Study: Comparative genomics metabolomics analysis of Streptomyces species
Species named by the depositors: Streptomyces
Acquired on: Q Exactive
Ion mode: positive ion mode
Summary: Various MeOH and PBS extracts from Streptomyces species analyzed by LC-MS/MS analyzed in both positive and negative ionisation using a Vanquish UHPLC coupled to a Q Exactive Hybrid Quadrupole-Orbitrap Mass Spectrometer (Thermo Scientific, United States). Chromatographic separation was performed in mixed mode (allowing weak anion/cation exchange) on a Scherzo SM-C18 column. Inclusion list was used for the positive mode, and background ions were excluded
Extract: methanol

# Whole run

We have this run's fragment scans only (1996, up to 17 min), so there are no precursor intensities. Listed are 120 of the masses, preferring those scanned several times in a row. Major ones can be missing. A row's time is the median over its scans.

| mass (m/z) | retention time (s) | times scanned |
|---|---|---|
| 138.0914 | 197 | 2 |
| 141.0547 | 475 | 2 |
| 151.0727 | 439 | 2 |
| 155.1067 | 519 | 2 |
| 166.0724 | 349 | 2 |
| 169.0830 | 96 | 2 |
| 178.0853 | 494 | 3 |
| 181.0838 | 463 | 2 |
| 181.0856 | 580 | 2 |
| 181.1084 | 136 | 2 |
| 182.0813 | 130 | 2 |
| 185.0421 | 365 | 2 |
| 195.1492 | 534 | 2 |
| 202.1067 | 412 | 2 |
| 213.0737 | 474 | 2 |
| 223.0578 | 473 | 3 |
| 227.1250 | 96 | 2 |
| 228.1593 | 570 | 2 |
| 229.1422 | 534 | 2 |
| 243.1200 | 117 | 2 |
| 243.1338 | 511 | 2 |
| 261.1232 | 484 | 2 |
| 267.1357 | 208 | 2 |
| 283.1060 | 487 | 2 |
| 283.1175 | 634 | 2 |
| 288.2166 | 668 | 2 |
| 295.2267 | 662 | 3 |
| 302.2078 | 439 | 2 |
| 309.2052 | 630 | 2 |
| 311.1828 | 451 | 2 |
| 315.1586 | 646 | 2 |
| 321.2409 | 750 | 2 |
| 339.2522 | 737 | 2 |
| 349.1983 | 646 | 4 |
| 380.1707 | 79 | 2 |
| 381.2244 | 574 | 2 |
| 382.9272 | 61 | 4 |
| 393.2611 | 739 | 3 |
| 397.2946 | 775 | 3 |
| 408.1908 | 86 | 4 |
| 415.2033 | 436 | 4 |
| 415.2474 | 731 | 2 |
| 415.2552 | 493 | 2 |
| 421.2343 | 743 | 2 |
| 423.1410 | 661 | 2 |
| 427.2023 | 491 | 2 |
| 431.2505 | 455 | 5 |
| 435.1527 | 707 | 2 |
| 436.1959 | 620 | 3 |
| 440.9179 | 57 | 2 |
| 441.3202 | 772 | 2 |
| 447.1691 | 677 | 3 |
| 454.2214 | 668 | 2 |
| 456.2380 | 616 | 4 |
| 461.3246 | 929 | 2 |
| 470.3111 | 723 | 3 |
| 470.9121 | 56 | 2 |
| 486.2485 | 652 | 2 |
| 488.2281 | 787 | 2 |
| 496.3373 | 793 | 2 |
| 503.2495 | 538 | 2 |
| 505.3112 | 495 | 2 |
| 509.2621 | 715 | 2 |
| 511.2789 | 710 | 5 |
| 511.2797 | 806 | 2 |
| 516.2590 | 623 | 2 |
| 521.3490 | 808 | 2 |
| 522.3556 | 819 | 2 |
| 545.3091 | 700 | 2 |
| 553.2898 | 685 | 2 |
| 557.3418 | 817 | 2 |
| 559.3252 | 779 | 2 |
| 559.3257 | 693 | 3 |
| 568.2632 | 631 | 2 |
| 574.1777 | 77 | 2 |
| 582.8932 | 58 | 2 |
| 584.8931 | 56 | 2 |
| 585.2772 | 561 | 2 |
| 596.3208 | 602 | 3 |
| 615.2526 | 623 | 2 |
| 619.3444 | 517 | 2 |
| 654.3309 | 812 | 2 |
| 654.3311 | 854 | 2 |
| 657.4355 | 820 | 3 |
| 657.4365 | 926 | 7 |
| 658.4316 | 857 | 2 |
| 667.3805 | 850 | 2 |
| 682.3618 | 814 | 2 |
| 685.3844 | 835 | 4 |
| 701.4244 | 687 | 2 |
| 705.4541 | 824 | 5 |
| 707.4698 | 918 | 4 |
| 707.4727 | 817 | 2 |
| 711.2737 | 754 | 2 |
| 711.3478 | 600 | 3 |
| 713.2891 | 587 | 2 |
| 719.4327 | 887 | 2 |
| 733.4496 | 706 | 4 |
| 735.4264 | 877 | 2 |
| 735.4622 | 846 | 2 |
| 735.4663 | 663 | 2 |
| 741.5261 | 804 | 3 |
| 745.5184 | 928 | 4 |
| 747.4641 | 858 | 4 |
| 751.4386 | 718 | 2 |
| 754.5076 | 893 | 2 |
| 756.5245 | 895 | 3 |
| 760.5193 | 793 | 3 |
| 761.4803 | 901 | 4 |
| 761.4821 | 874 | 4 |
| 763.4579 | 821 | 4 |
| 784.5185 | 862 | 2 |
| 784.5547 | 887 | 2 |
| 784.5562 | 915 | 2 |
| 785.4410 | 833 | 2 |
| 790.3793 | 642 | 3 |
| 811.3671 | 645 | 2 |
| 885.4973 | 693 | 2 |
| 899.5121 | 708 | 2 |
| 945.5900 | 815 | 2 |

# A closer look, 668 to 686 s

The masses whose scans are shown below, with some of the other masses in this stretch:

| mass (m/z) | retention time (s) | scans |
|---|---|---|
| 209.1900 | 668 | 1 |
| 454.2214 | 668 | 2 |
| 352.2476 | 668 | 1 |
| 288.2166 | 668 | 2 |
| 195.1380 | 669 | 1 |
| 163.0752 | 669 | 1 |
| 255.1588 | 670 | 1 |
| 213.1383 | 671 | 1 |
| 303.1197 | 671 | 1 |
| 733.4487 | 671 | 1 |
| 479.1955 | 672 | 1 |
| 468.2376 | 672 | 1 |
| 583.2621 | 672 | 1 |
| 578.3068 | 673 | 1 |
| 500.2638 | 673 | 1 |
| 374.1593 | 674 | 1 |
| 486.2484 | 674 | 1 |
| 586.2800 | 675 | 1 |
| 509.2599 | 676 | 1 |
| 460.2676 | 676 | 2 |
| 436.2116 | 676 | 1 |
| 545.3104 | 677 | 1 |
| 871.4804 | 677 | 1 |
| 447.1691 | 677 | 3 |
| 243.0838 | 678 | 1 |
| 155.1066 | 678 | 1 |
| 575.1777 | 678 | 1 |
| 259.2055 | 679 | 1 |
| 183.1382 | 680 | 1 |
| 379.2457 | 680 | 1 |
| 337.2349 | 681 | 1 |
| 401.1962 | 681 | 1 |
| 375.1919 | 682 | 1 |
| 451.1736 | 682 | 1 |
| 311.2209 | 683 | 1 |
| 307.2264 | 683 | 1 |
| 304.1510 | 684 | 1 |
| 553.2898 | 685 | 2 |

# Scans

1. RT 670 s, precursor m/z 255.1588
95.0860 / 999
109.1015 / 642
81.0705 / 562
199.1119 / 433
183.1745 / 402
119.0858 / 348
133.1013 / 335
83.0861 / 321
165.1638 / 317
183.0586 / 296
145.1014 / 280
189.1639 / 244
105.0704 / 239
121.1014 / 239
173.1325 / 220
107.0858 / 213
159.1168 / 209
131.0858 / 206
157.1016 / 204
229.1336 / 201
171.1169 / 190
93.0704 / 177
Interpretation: Likely formula C14H22O4 ([M+H]+, ion C14H23O4+).
Peak formulas, by exact mass: 183.1745 = C12H23O+ loss of C2O3; 173.1325 = C13H17+; 171.1169 = C13H15+; 165.1638 = C12H21+ loss of C2H2O4; 159.1168 = C12H15+; 157.1016 = C12H13+; 145.1014 = C11H13+; 133.1013 = C10H13+ loss of C4H10O4; 131.0858 = C10H11+; 121.1014 = C9H13+ loss of C5H10O4; 119.0858 = C9H11+ loss of C5H12O4; 109.1015 = C8H13+ loss of C6H10O4; 107.0858 = C8H11+ loss of C6H12O4; 105.0704 = C8H9+ loss of C6H14O4; 95.0860 = C7H11+ loss of C7H12O4; 93.0704 = C7H9+ loss of C7H14O4; 83.0861 = C6H11+ loss of C8H12O4; 81.0705 = C6H9+ loss of C8H14O4

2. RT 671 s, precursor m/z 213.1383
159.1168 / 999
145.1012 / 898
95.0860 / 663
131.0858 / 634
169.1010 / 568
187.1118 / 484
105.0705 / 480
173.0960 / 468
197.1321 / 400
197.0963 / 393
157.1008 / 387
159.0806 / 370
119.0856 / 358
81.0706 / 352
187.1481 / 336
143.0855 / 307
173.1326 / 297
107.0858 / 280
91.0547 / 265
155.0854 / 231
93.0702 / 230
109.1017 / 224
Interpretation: Tentative formulas, best first: C14H17N2+ 0.64. If right, neutral C14H16N2, [M+H]+. Assuming C14H17N2+: assigned product ions: 173.1326 C13H17+, 169.1010 C13H13+, 159.1168 C12H15+, 157.1008 C12H13+, 155.0854 C12H11+, 145.1012 C11H13+, 143.0855 C11H11+, 131.0858 C10H11+, 119.0856 C9H11+, 109.1017 C8H13+, 107.0858 C8H11+, 105.0705 C8H9+, 95.0860 C7H11+, 93.0702 C7H9+, 91.0547 C7H7+, 81.0706 C6H9+. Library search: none.

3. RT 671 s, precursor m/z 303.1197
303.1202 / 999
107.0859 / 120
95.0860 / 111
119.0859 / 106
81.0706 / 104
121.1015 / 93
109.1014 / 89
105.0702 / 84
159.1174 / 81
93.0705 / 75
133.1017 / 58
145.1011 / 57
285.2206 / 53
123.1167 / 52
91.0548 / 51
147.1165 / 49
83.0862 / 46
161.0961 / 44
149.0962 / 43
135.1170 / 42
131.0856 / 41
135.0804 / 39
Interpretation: Likely formula C15H20O5 ([M+Na]+, ion C15H20NaO5+).
Peak formulas, by exact mass: 303.1202 = precursor; 161.0961 = C11H13O+ loss of C4H7NaO4; 159.1174 = C12H15+ loss of C3H5NaO5; 149.0962 = C10H13O+ loss of C5H7NaO4; 147.1165 = C11H15+ loss of C4H5NaO5; 145.1011 = C11H13+ loss of C4H7NaO5; 135.1170 = C10H15+ loss of C5H5NaO5; 135.0804 = C9H11O+ loss of C6H9NaO4; 133.1017 = C10H13+ loss of C5H7NaO5; 131.0856 = C10H11+ loss of C5H9NaO5; 123.1167 = C9H15+ loss of C6H5NaO5; 121.1015 = C9H13+ loss of C6H7NaO5; 119.0859 = C9H11+ loss of C6H9NaO5; 109.1014 = C8H13+ loss of C7H7NaO5; 107.0859 = C8H11+ loss of C7H9NaO5; 105.0702 = C8H9+ loss of C7H11NaO5; 95.0860 = C7H11+; 93.0705 = C7H9+; 91.0548 = C7H7+; 83.0862 = C6H11+; 81.0706 = C6H9+

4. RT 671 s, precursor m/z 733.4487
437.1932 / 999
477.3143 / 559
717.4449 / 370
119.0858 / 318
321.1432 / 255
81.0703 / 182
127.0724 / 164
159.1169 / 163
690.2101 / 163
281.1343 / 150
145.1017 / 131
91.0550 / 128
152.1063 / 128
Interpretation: Best ion formula, uncertain: C39H66NaO11+. This scan alone may not settle the call.

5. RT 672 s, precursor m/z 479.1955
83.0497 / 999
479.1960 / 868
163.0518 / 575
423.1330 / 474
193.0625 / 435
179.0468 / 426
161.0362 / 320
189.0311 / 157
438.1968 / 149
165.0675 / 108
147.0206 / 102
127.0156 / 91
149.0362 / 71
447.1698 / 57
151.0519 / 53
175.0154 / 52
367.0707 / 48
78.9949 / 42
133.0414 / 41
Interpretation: Neutral losses: C4H8 to 423.1330. By mass alone: 83.0497 C5H7O+. Tentative formulas, best first: C21H37O8P2+ 0.27. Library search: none.

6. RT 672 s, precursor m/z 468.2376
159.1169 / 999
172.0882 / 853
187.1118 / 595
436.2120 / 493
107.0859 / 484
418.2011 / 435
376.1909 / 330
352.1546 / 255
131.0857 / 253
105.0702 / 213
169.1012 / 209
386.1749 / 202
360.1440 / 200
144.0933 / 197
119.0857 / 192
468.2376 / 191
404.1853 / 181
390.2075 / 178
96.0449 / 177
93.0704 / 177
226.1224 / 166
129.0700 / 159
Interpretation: The ion is C27H34NO6+.
Chance of each structure for C27H37NO8 [M+H-2H2O]+: COC1CCC=C(C)C(=O)NC2=CC(=O)C(=O)C(=C2O)C2OC(C(C)C=C(C)C1O)C(OC)CC2C 0.16; other 0.84
Peak formulas, by exact mass: 468.2376 = precursor; 436.2120 = C26H30NO5+ loss of CH4O; 418.2011 = C26H28NO4+; 404.1853 = C25H26NO4+; 390.2075 = C25H28NO3+ loss of C2H6O3; 386.1749 = C25H24NO3+; 376.1909 = C24H26NO3+ loss of C3H8O3; 360.1440 = C19H22NO6+ loss of C8H12; 352.1546 = C21H22NO4+ loss of C6H12O2; 226.1224 = C15H16NO+; 187.1118 = C13H15O+; 172.0882 = C12H12O+•; 169.1012 = C13H13+; 159.1169 = C12H15+; 144.0933 = C11H12+•; 131.0857 = C10H11+; 129.0700 = C10H9+; 119.0857 = C9H11+; 107.0859 = C8H11+; 105.0702 = C8H9+; 96.0449 = C5H6NO+; 93.0704 = C7H9+

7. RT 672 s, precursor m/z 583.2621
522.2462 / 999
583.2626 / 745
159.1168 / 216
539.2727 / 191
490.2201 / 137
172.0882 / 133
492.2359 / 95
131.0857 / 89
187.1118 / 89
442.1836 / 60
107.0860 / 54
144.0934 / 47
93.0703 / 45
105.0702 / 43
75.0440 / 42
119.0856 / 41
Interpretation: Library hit: Geldanamycin; C29H40N2O9; [M+Na]+; COc1c(O)cc2c(O)c1C=C(C)CC(OC)C(O)C(C)C=C(C)C(OC(N)=O)C(OC)C=CC=C(C)C(=O)N2. Isomers are not excluded.
Peak formulas, by exact mass: 583.2626 = precursor; 539.2727 = C28H40N2NaO7+ loss of CO2; 522.2462 = C28H37NNaO7+ loss of CH3NO2; 492.2359 = C27H35NNaO6+ loss of C2H5NO3; 490.2201 = C27H33NNaO6+ loss of C2H7NO3; 442.1836 = C22H29NNaO7+ loss of C7H11NO2; 187.1118 = C13H15O+; 172.0882 = C12H12O+•; 159.1168 = C12H15+; 131.0857 = C10H11+; 119.0856 = C9H11+; 107.0860 = C8H11+; 105.0702 = C8H9+; 93.0703 = C7H9+; 75.0440 = C3H7O2+

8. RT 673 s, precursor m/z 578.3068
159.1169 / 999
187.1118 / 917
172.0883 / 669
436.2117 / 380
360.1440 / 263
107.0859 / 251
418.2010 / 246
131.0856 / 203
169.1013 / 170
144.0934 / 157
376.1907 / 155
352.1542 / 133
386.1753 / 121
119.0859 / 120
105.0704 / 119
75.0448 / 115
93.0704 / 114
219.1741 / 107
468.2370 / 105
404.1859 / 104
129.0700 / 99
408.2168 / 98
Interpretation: Elutes with scan 7, and the two masses fit one molecule, C29H40N2O9, as [M+Na]+ there and [M+NH4]+ here. That would make the ion C29H44N3O9+.
Chance of each structure for C29H40N2O9 [M+NH4]+: Geldanamycin, COC1=C2CC(C)CC(OC)C(O)C(C)C=C(C)C(OC(N)=O)C(OC)C=CC=C(C)C(=O)NC(=CC1=O)C2=O 0.24; Herbimycin C, COC1C=CC=C(C)C(=O)NC2=CC(=O)C=C(C2=O)C(OC)C(C)CC(OC)C(O)C(C)C=C(C)C1OC(N)=O 0.06; other 0.70
Peak formulas, by exact mass: 468.2370 = C24H36O9+•; 436.2117 = C26H30NO5+; 418.2010 = C26H28NO4+; 360.1440 = C19H22NO6+; 219.1741 = C15H23O+; 187.1118 = C13H15O+; 172.0883 = C12H12O+•; 169.1013 = C13H13+; 159.1169 = C12H15+; 144.0934 = C11H12+•; 131.0856 = C10H11+; 129.0700 = C10H9+; 119.0859 = C9H11+; 107.0859 = C8H11+; 105.0704 = C8H9+; 93.0704 = C7H9+; 75.0448 = C3H7O2+

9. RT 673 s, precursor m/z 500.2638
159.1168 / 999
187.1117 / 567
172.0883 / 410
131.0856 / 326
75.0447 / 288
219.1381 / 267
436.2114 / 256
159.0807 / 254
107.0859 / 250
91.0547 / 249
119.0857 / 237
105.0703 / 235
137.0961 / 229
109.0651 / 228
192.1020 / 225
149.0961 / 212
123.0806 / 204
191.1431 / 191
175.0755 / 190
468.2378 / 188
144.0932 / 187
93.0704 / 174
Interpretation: The ion is C28H38NO7+.
Peak formulas, by exact mass: 468.2378 = C27H34NO6+ loss of CH4O; 436.2114 = C26H30NO5+; 219.1381 = C14H19O2+; 192.1020 = C11H14NO2+; 191.1431 = C13H19O+; 187.1117 = C13H15O+; 175.0755 = C11H11O2+; 172.0883 = C12H12O+•; 159.1168 = C12H15+; 159.0807 = C11H11O+; 149.0961 = C10H13O+; 144.0932 = C11H12+•; 137.0961 = C9H13O+; 131.0856 = C10H11+; 123.0806 = C8H11O+; 119.0857 = C9H11+; 109.0651 = C7H9O+; 107.0859 = C8H11+; 105.0703 = C8H9+; 93.0704 = C7H9+; 91.0547 = C7H7+; 75.0447 = C3H7O2+

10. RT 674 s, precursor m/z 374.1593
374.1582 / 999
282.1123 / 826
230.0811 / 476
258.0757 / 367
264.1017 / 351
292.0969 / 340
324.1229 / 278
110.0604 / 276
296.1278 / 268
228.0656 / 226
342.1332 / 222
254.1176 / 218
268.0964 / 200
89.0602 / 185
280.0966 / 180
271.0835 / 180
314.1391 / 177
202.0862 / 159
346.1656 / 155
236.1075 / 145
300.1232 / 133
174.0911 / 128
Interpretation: Neutral losses: CO to 346.1656, CH4O to 342.1332, C2H4O2 to 314.1391. By mass alone: 110.0604 C6H8NO+, 89.0602 C4H9O2+. Commonly read as 89.0602 (polyethylene glycol unit), though other structures fit. Formula: undetermined. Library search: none.

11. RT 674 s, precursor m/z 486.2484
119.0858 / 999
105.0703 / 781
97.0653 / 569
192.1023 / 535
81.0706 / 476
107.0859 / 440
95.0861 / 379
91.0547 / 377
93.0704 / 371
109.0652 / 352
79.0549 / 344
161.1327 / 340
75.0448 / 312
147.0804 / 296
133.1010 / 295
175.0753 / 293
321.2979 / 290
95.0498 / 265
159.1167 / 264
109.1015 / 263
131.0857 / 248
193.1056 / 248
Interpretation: Best ion formula, uncertain: C27H36NO7+.
Chance of each structure for C27H35NO7 [M+H]+: CC12CCC(=O)C=C1CCC1C2CCC2(C)C(OC(=O)CCC(=O)ON3C(=O)CCC3=O)CCC12 0.10; CC12CCC(=O)C=C1CCC1C2CCC2(C)C(OC(=O)CCC(=O)On3c(O)ccc3O)CCC12 0.03; other 0.87
Peak formulas, by exact mass: 192.1023 = C11H14NO2+; 175.0753 = C11H11O2+; 161.1327 = C12H17+; 159.1167 = C12H15+; 147.0804 = C10H11O+; 133.1010 = C10H13+; 131.0857 = C10H11+; 119.0858 = C9H11+; 109.1015 = C8H13+; 109.0652 = C7H9O+; 107.0859 = C8H11+; 105.0703 = C8H9+; 97.0653 = C6H9O+; 95.0861 = C7H11+; 95.0498 = C6H7O+; 93.0704 = C7H9+; 91.0547 = C7H7+; 81.0706 = C6H9+; 79.0549 = C6H7+; 75.0448 = C3H7O2+

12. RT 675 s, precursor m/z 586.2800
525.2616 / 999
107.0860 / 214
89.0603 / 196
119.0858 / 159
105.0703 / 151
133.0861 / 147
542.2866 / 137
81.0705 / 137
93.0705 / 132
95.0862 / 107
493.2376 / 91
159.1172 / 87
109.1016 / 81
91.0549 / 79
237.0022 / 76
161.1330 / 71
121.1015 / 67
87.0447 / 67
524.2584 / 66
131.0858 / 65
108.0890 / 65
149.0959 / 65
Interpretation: By mass alone: 161.1330 C12H17+, 159.1172 C12H15+, 133.0861 C6H13O3+, 131.0858 C10H11+, 121.1015 C9H13+, 119.0858 C9H11+, 109.1016 C8H13+, 107.0860 C8H11+, 105.0703 C8H9+, 95.0862 C7H11+, 93.0705 C7H9+, 91.0549 C7H7+, 89.0603 C4H9O2+, 87.0447 C4H7O2+, 81.0705 C6H9+. Commonly read as 89.0603 (polyethylene glycol unit), though other structures fit. Formula: undetermined. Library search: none.

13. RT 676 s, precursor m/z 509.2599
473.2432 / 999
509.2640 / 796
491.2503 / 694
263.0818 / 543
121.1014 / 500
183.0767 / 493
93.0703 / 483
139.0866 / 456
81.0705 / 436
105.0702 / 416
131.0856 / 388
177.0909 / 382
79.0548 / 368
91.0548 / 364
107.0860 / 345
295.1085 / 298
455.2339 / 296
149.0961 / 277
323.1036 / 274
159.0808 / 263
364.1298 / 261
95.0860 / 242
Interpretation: Neutral losses: H2O to 491.2503. By mass alone: 149.0961 C10H13O+, 139.0866 C7H11N2O+, 131.0856 C10H11+, 121.1014 C9H13+, 107.0860 C8H11+, 105.0702 C8H9+, 95.0860 C7H11+, 93.0703 C7H9+, 91.0548 C7H7+, 81.0705 C6H9+, 79.0548 C6H7+. Commonly read as 91.0548 (benzyl or tropylium), though other structures fit. Formula: undetermined. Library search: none.

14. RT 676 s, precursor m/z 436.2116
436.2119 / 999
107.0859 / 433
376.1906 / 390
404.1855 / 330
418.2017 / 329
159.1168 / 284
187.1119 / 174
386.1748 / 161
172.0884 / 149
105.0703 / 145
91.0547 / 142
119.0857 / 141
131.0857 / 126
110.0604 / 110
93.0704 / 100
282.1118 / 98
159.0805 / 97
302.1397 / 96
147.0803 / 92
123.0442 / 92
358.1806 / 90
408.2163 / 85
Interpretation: The ion is C26H30NO5+.
Peak formulas, by exact mass: 436.2119 = precursor; 418.2017 = C26H28NO4+ loss of H2O; 408.2163 = C25H30NO4+ loss of CO; 404.1855 = C25H26NO4+ loss of CH4O; 386.1748 = C25H24NO3+; 376.1906 = C24H26NO3+ loss of C2H4O2; 358.1806 = C24H24NO2+ loss of C2H6O3; 302.1397 = C17H20NO4+ loss of C9H10O; 187.1119 = C13H15O+; 172.0884 = C12H12O+•; 159.1168 = C12H15+; 159.0805 = C11H11O+; 147.0803 = C10H11O+; 131.0857 = C10H11+; 123.0442 = C7H7O2+; 119.0857 = C9H11+; 110.0604 = C6H8NO+; 107.0859 = C8H11+; 105.0703 = C8H9+; 93.0704 = C7H9+; 91.0547 = C7H7+

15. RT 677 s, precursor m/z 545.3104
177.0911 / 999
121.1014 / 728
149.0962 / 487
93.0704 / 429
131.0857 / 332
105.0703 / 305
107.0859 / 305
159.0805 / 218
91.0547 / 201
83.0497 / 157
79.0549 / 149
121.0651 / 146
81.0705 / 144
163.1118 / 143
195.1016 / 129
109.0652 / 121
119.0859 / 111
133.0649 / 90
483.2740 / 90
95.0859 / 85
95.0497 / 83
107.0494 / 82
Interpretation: Best ion formula, uncertain: C31H45O8+.
Peak formulas, by exact mass: 483.2740 = C29H39O6+ loss of C2H6O2; 195.1016 = C11H15O3+; 177.0911 = C11H13O2+; 163.1118 = C11H15O+; 159.0805 = C11H11O+; 149.0962 = C10H13O+; 133.0649 = C9H9O+; 131.0857 = C10H11+; 121.1014 = C9H13+; 121.0651 = C8H9O+; 119.0859 = C9H11+; 109.0652 = C7H9O+; 107.0859 = C8H11+; 107.0494 = C7H7O+; 105.0703 = C8H9+; 95.0859 = C7H11+; 95.0497 = C6H7O+; 93.0704 = C7H9+; 91.0547 = C7H7+; 83.0497 = C5H7O+; 81.0705 = C6H9+; 79.0549 = C6H7+

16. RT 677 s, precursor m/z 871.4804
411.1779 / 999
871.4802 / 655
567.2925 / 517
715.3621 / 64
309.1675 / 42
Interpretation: Likely formula C46H72O14 ([M+Na]+, ion C46H72NaO14+).
Chance of each structure for C46H72O14 [M+Na]+: CC(O)C(C)C=CC(=O)C(C)C(O)C(C)C1OC(=O)C=CC=CC(C)C(C(C)C(O)C(C)C2(O)CC(OC3CC(O)C(O)C(C)O3)C(C)C(C)O2)OC(=O)C=CC=CC1C (in silico) 0.11; other 0.89
Peak formulas, by exact mass: 871.4802 = precursor; 567.2925 = C31H44NaO8+; 411.1779 = C22H28NaO6+; 309.1675 = C15H26NaO5+

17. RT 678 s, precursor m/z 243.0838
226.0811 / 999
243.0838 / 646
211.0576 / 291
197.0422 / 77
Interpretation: Likely formula C15H14OS ([M+H]+, ion C15H15OS+).
Chance of each structure for C15H14OS [M+H]+: 9,9-dimethylthioxanthene 10-oxide, CC1(C)c2ccccc2S(=O)c2ccccc21 0.10; 2,7-dimethyl-9H-thioxanthene 10-oxide, Cc1ccc2c(c1)Cc1cc(C)ccc1S2=O 0.07; 2-ethyl-8-methyldibenzothiophene 5-oxide, CCc1ccc2c(c1)-c1cc(C)ccc1S2=O 0.04; 1,2-dimethyl-9H-thioxanthene 10-oxide, Cc1ccc2c(c1C)Cc1ccccc1S2=O 0.04; other 0.75
Peak formulas, by exact mass: 243.0838 = precursor; 226.0811 = C15H14S+•; 211.0576 = C14H11S+ loss of CH4O; 197.0422 = C13H9S+ loss of C2H6O

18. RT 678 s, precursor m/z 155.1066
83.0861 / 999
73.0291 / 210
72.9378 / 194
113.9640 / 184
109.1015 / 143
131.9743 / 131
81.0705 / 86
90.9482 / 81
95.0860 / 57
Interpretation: The ion is C9H15O2+.
Chance of each structure for C9H14O2 [M+H]+: [(E)-hex-3-enyl] prop-2-enoate, C=CC(=O)OCCC=CCC 0.21; other 0.79
Peak formulas, by exact mass: 109.1015 = C8H13+ loss of CH2O2; 95.0860 = C7H11+ loss of C2H4O2; 83.0861 = C6H11+ loss of C3H4O2; 81.0705 = C6H9+ loss of C3H6O2; 73.0291 = C3H5O2+ loss of C6H10

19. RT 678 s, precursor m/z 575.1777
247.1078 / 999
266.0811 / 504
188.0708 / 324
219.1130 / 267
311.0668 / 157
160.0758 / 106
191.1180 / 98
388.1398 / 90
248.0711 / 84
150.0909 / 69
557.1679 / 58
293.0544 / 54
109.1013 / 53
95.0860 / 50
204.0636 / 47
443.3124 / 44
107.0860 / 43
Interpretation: By mass alone: 109.1013 C8H13+, 95.0860 C7H11+. Tentative formulas, best first: C29H27N4O9+ 0.24. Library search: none.

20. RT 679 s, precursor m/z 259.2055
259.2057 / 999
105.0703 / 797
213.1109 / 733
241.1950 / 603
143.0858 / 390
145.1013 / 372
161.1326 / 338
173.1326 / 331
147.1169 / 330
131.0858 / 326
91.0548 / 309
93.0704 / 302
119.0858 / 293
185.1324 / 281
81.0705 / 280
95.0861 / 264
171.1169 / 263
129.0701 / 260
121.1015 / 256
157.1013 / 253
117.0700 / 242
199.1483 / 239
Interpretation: Neutral losses: H2O to 241.1950. By mass alone: 173.1326 C13H17+, 171.1169 C13H15+, 161.1326 C12H17+, 157.1013 C12H13+, 147.1169 C11H15+, 145.1013 C11H13+, 143.0858 C11H11+, 131.0858 C10H11+, 129.0701 C10H9+, 121.1015 C9H13+, 119.0858 C9H11+, 117.0700 C9H9+, 105.0703 C8H9+, 95.0861 C7H11+, 93.0704 C7H9+, 91.0548 C7H7+, 81.0705 C6H9+. Commonly read as 91.0548 (benzyl or tropylium), though other structures fit. Formula: undetermined. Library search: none.

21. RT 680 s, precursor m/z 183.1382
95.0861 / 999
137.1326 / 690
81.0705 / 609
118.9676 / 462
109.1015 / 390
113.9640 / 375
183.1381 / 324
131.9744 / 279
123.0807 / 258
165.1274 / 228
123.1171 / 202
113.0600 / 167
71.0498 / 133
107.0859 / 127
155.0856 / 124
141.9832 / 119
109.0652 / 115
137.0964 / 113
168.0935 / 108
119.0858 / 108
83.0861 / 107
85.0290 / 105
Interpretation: The ion is C11H19O2+.
Peak formulas, by exact mass: 183.1381 = precursor; 165.1274 = C11H17O+ loss of H2O; 137.1326 = C10H17+ loss of CH2O2; 137.0964 = C9H13O+ loss of C2H6O; 123.1171 = C9H15+ loss of C2H4O2; 123.0807 = C8H11O+ loss of C3H8O; 119.0858 = C9H11+; 113.0600 = C6H9O2+ loss of C5H10; 109.1015 = C8H13+ loss of C3H6O2; 109.0652 = C7H9O+ loss of C4H10O; 107.0859 = C8H11+ loss of C3H8O2; 95.0861 = C7H11+ loss of C4H8O2; 85.0290 = C4H5O2+ loss of C7H14; 83.0861 = C6H11+ loss of C5H8O2; 81.0705 = C6H9+ loss of C5H10O2; 71.0498 = C4H7O+ loss of C7H12O

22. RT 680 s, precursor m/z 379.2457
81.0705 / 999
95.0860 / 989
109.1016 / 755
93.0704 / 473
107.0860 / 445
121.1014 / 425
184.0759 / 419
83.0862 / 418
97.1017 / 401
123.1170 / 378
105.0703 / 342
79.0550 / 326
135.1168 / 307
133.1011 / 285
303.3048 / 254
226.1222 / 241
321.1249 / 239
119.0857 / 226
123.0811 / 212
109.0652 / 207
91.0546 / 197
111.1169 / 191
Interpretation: By mass alone: 135.1168 C10H15+, 133.1011 C10H13+, 123.1170 C9H15+, 123.0811 C8H11O+, 121.1014 C9H13+, 119.0857 C9H11+, 111.1169 C8H15+, 109.1016 C8H13+, 109.0652 C7H9O+, 107.0860 C8H11+, 105.0703 C8H9+, 97.1017 C7H13+, 95.0860 C7H11+, 93.0704 C7H9+, 91.0546 C7H7+, 83.0862 C6H11+, 81.0705 C6H9+. Commonly read as 91.0546 (benzyl or tropylium), though other structures fit. Tentative formulas, best first: C20H36NaO5+ 0.09. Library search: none.

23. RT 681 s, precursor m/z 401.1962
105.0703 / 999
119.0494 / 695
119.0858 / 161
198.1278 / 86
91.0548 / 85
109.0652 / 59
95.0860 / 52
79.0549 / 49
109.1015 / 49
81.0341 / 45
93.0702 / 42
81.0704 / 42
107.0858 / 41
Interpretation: Likely formula C23H28O6 ([M+H]+, ion C23H29O6+). This scan alone may not settle the call.
Peak formulas, by exact mass: 119.0858 = C9H11+; 119.0494 = C8H7O+; 109.1015 = C8H13+; 109.0652 = C7H9O+; 107.0858 = C8H11+; 105.0703 = C8H9+; 95.0860 = C7H11+; 93.0702 = C7H9+; 91.0548 = C7H7+; 81.0704 = C6H9+; 81.0341 = C5H5O+; 79.0549 = C6H7+

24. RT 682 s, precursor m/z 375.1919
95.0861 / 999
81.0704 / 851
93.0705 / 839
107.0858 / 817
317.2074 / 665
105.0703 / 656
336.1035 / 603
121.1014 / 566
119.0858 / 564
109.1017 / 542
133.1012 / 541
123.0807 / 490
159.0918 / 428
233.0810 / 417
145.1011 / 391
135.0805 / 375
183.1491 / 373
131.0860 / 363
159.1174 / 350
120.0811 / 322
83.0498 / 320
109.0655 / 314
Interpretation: Likely formula C20H26N2O5 ([M+H]+, ion C20H27N2O5+). This scan alone may not settle the call.
Peak formulas, by exact mass: 233.0810 = C13H13O4+ loss of C7H14N2O; 183.1491 = C10H19N2O+ loss of C10H8O4; 159.1174 = C12H15+; 159.0918 = C10H11N2+; 145.1011 = C11H13+; 135.0805 = C9H11O+; 133.1012 = C10H13+; 131.0860 = C10H11+; 123.0807 = C8H11O+; 121.1014 = C9H13+; 120.0811 = C8H10N+; 119.0858 = C9H11+; 109.1017 = C8H13+; 109.0655 = C7H9O+; 107.0858 = C8H11+; 105.0703 = C8H9+; 95.0861 = C7H11+; 93.0705 = C7H9+; 83.0498 = C5H7O+; 81.0704 = C6H9+

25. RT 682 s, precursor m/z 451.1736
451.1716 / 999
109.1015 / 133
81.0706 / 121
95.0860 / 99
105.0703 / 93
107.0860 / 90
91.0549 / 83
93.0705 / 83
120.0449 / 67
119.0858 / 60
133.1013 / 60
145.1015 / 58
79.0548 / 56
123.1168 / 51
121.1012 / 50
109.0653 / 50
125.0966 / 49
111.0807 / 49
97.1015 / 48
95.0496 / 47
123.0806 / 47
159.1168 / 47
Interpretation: By mass alone: 159.1168 C12H15+, 145.1015 C11H13+, 133.1013 C10H13+, 125.0966 C8H13O+, 123.1168 C9H15+, 123.0806 C8H11O+, 121.1012 C9H13+, 119.0858 C9H11+, 111.0807 C7H11O+, 109.1015 C8H13+, 109.0653 C7H9O+, 107.0860 C8H11+, 105.0703 C8H9+, 97.1015 C7H13+, 95.0860 C7H11+, 95.0496 C6H7O+, 93.0705 C7H9+, 91.0549 C7H7+, 81.0706 C6H9+, 79.0548 C6H7+. Commonly read as 91.0549 (benzyl or tropylium), though other structures fit. Tentative formulas, best first: C26H27O7+ 0.14; C18H31N2O9S+ 0.14. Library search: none.

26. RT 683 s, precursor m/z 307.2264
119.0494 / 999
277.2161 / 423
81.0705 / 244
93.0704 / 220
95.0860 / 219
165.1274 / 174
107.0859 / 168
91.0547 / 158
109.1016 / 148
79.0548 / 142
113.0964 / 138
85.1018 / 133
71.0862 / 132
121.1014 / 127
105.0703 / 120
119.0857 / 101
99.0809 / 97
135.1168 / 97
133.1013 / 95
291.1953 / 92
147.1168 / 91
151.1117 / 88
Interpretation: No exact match. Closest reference: FA 18:3;O ([M+H]+ 295.2268), shifted by +12.0000 (+C). Ion C19H31O3+, neutral C19H30O3. The link is tentative.
Peak formulas, by exact mass: 277.2161 = C18H29O2+ loss of CH2O; 165.1274 = C11H17O+ loss of C8H14O2; 151.1117 = C10H15O+ loss of C9H16O2; 147.1168 = C11H15+ loss of C8H16O3; 135.1168 = C10H15+ loss of C9H16O3; 133.1013 = C10H13+ loss of C9H18O3; 121.1014 = C9H13+ loss of C10H18O3; 119.0857 = C9H11+ loss of C10H20O3; 119.0494 = C8H7O+ loss of C11H24O2; 113.0964 = C7H13O+ loss of C12H18O2; 109.1016 = C8H13+ loss of C11H18O3; 107.0859 = C8H11+; 105.0703 = C8H9+; 99.0809 = C6H11O+; 95.0860 = C7H11+; 93.0704 = C7H9+; 91.0547 = C7H7+; 85.1018 = C6H13+; 81.0705 = C6H9+; 79.0548 = C6H7+; 71.0862 = C5H11+

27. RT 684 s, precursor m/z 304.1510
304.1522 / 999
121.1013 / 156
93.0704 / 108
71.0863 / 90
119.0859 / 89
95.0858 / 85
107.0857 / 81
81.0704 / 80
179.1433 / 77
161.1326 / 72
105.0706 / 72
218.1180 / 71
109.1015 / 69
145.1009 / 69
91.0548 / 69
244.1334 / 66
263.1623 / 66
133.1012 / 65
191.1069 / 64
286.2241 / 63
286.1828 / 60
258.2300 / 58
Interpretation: By mass alone: 161.1326 C12H17+, 133.1012 C10H13+, 121.1013 C9H13+, 119.0859 C9H11+, 109.1015 C8H13+, 107.0857 C8H11+, 105.0706 C8H9+, 95.0858 C7H11+, 93.0704 C7H9+, 91.0548 C7H7+, 81.0704 C6H9+. Commonly read as 91.0548 (benzyl or tropylium), though other structures fit. Formula: undetermined. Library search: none.

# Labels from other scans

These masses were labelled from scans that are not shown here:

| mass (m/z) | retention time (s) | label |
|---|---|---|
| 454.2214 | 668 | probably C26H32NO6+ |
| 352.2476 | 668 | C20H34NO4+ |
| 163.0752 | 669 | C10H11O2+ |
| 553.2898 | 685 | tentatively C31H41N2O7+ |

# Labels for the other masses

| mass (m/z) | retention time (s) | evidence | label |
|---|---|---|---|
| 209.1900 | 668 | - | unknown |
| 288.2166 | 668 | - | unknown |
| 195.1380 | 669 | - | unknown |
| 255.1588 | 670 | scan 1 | probably C14H22O4 [M+H]+ |
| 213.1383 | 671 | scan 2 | unknown |
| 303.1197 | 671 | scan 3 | probably C15H20O5 [M+Na]+ |
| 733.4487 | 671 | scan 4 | tentatively C39H66NaO11+ |
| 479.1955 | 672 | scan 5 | unknown |
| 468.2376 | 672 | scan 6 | C27H34NO6+ |
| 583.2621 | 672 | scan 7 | putatively Geldanamycin, C29H40N2O9 [M+Na]+ |
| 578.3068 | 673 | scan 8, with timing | probably [M+NH4]+ of the molecule that gives 583.2621 (putatively Geldanamycin) |
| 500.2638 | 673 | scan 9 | C28H38NO7+ |
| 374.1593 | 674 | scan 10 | unknown |
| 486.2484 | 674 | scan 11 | tentatively C27H36NO7+ |
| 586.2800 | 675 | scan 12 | unknown |
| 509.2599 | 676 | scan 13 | unknown |
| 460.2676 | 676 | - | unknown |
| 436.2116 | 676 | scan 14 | C26H30NO5+ |
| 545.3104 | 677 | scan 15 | tentatively C31H45O8+ |
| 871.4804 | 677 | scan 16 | probably C46H72O14 [M+Na]+ |
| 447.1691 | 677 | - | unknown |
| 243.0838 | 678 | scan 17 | probably C15H14OS [M+H]+ |
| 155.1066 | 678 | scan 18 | C9H15O2+ |
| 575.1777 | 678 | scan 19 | unknown |
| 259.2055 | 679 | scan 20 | unknown |
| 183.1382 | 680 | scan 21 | C11H19O2+ |
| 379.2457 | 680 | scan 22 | unknown |
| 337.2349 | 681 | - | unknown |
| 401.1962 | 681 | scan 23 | probably C23H28O6 [M+H]+ |
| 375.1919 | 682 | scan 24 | probably C20H26N2O5 [M+H]+ |
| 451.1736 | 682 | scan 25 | unknown |
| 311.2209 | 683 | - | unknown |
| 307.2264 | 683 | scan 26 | probably C19H30O3 [M+H]+ |
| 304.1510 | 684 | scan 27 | unknown |

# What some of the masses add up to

- At 672 s, 2 masses probably come from one molecule, putatively Geldanamycin (C29H40N2O9): 583.2621 [M+Na]+ and 578.3068 [M+NH4]+.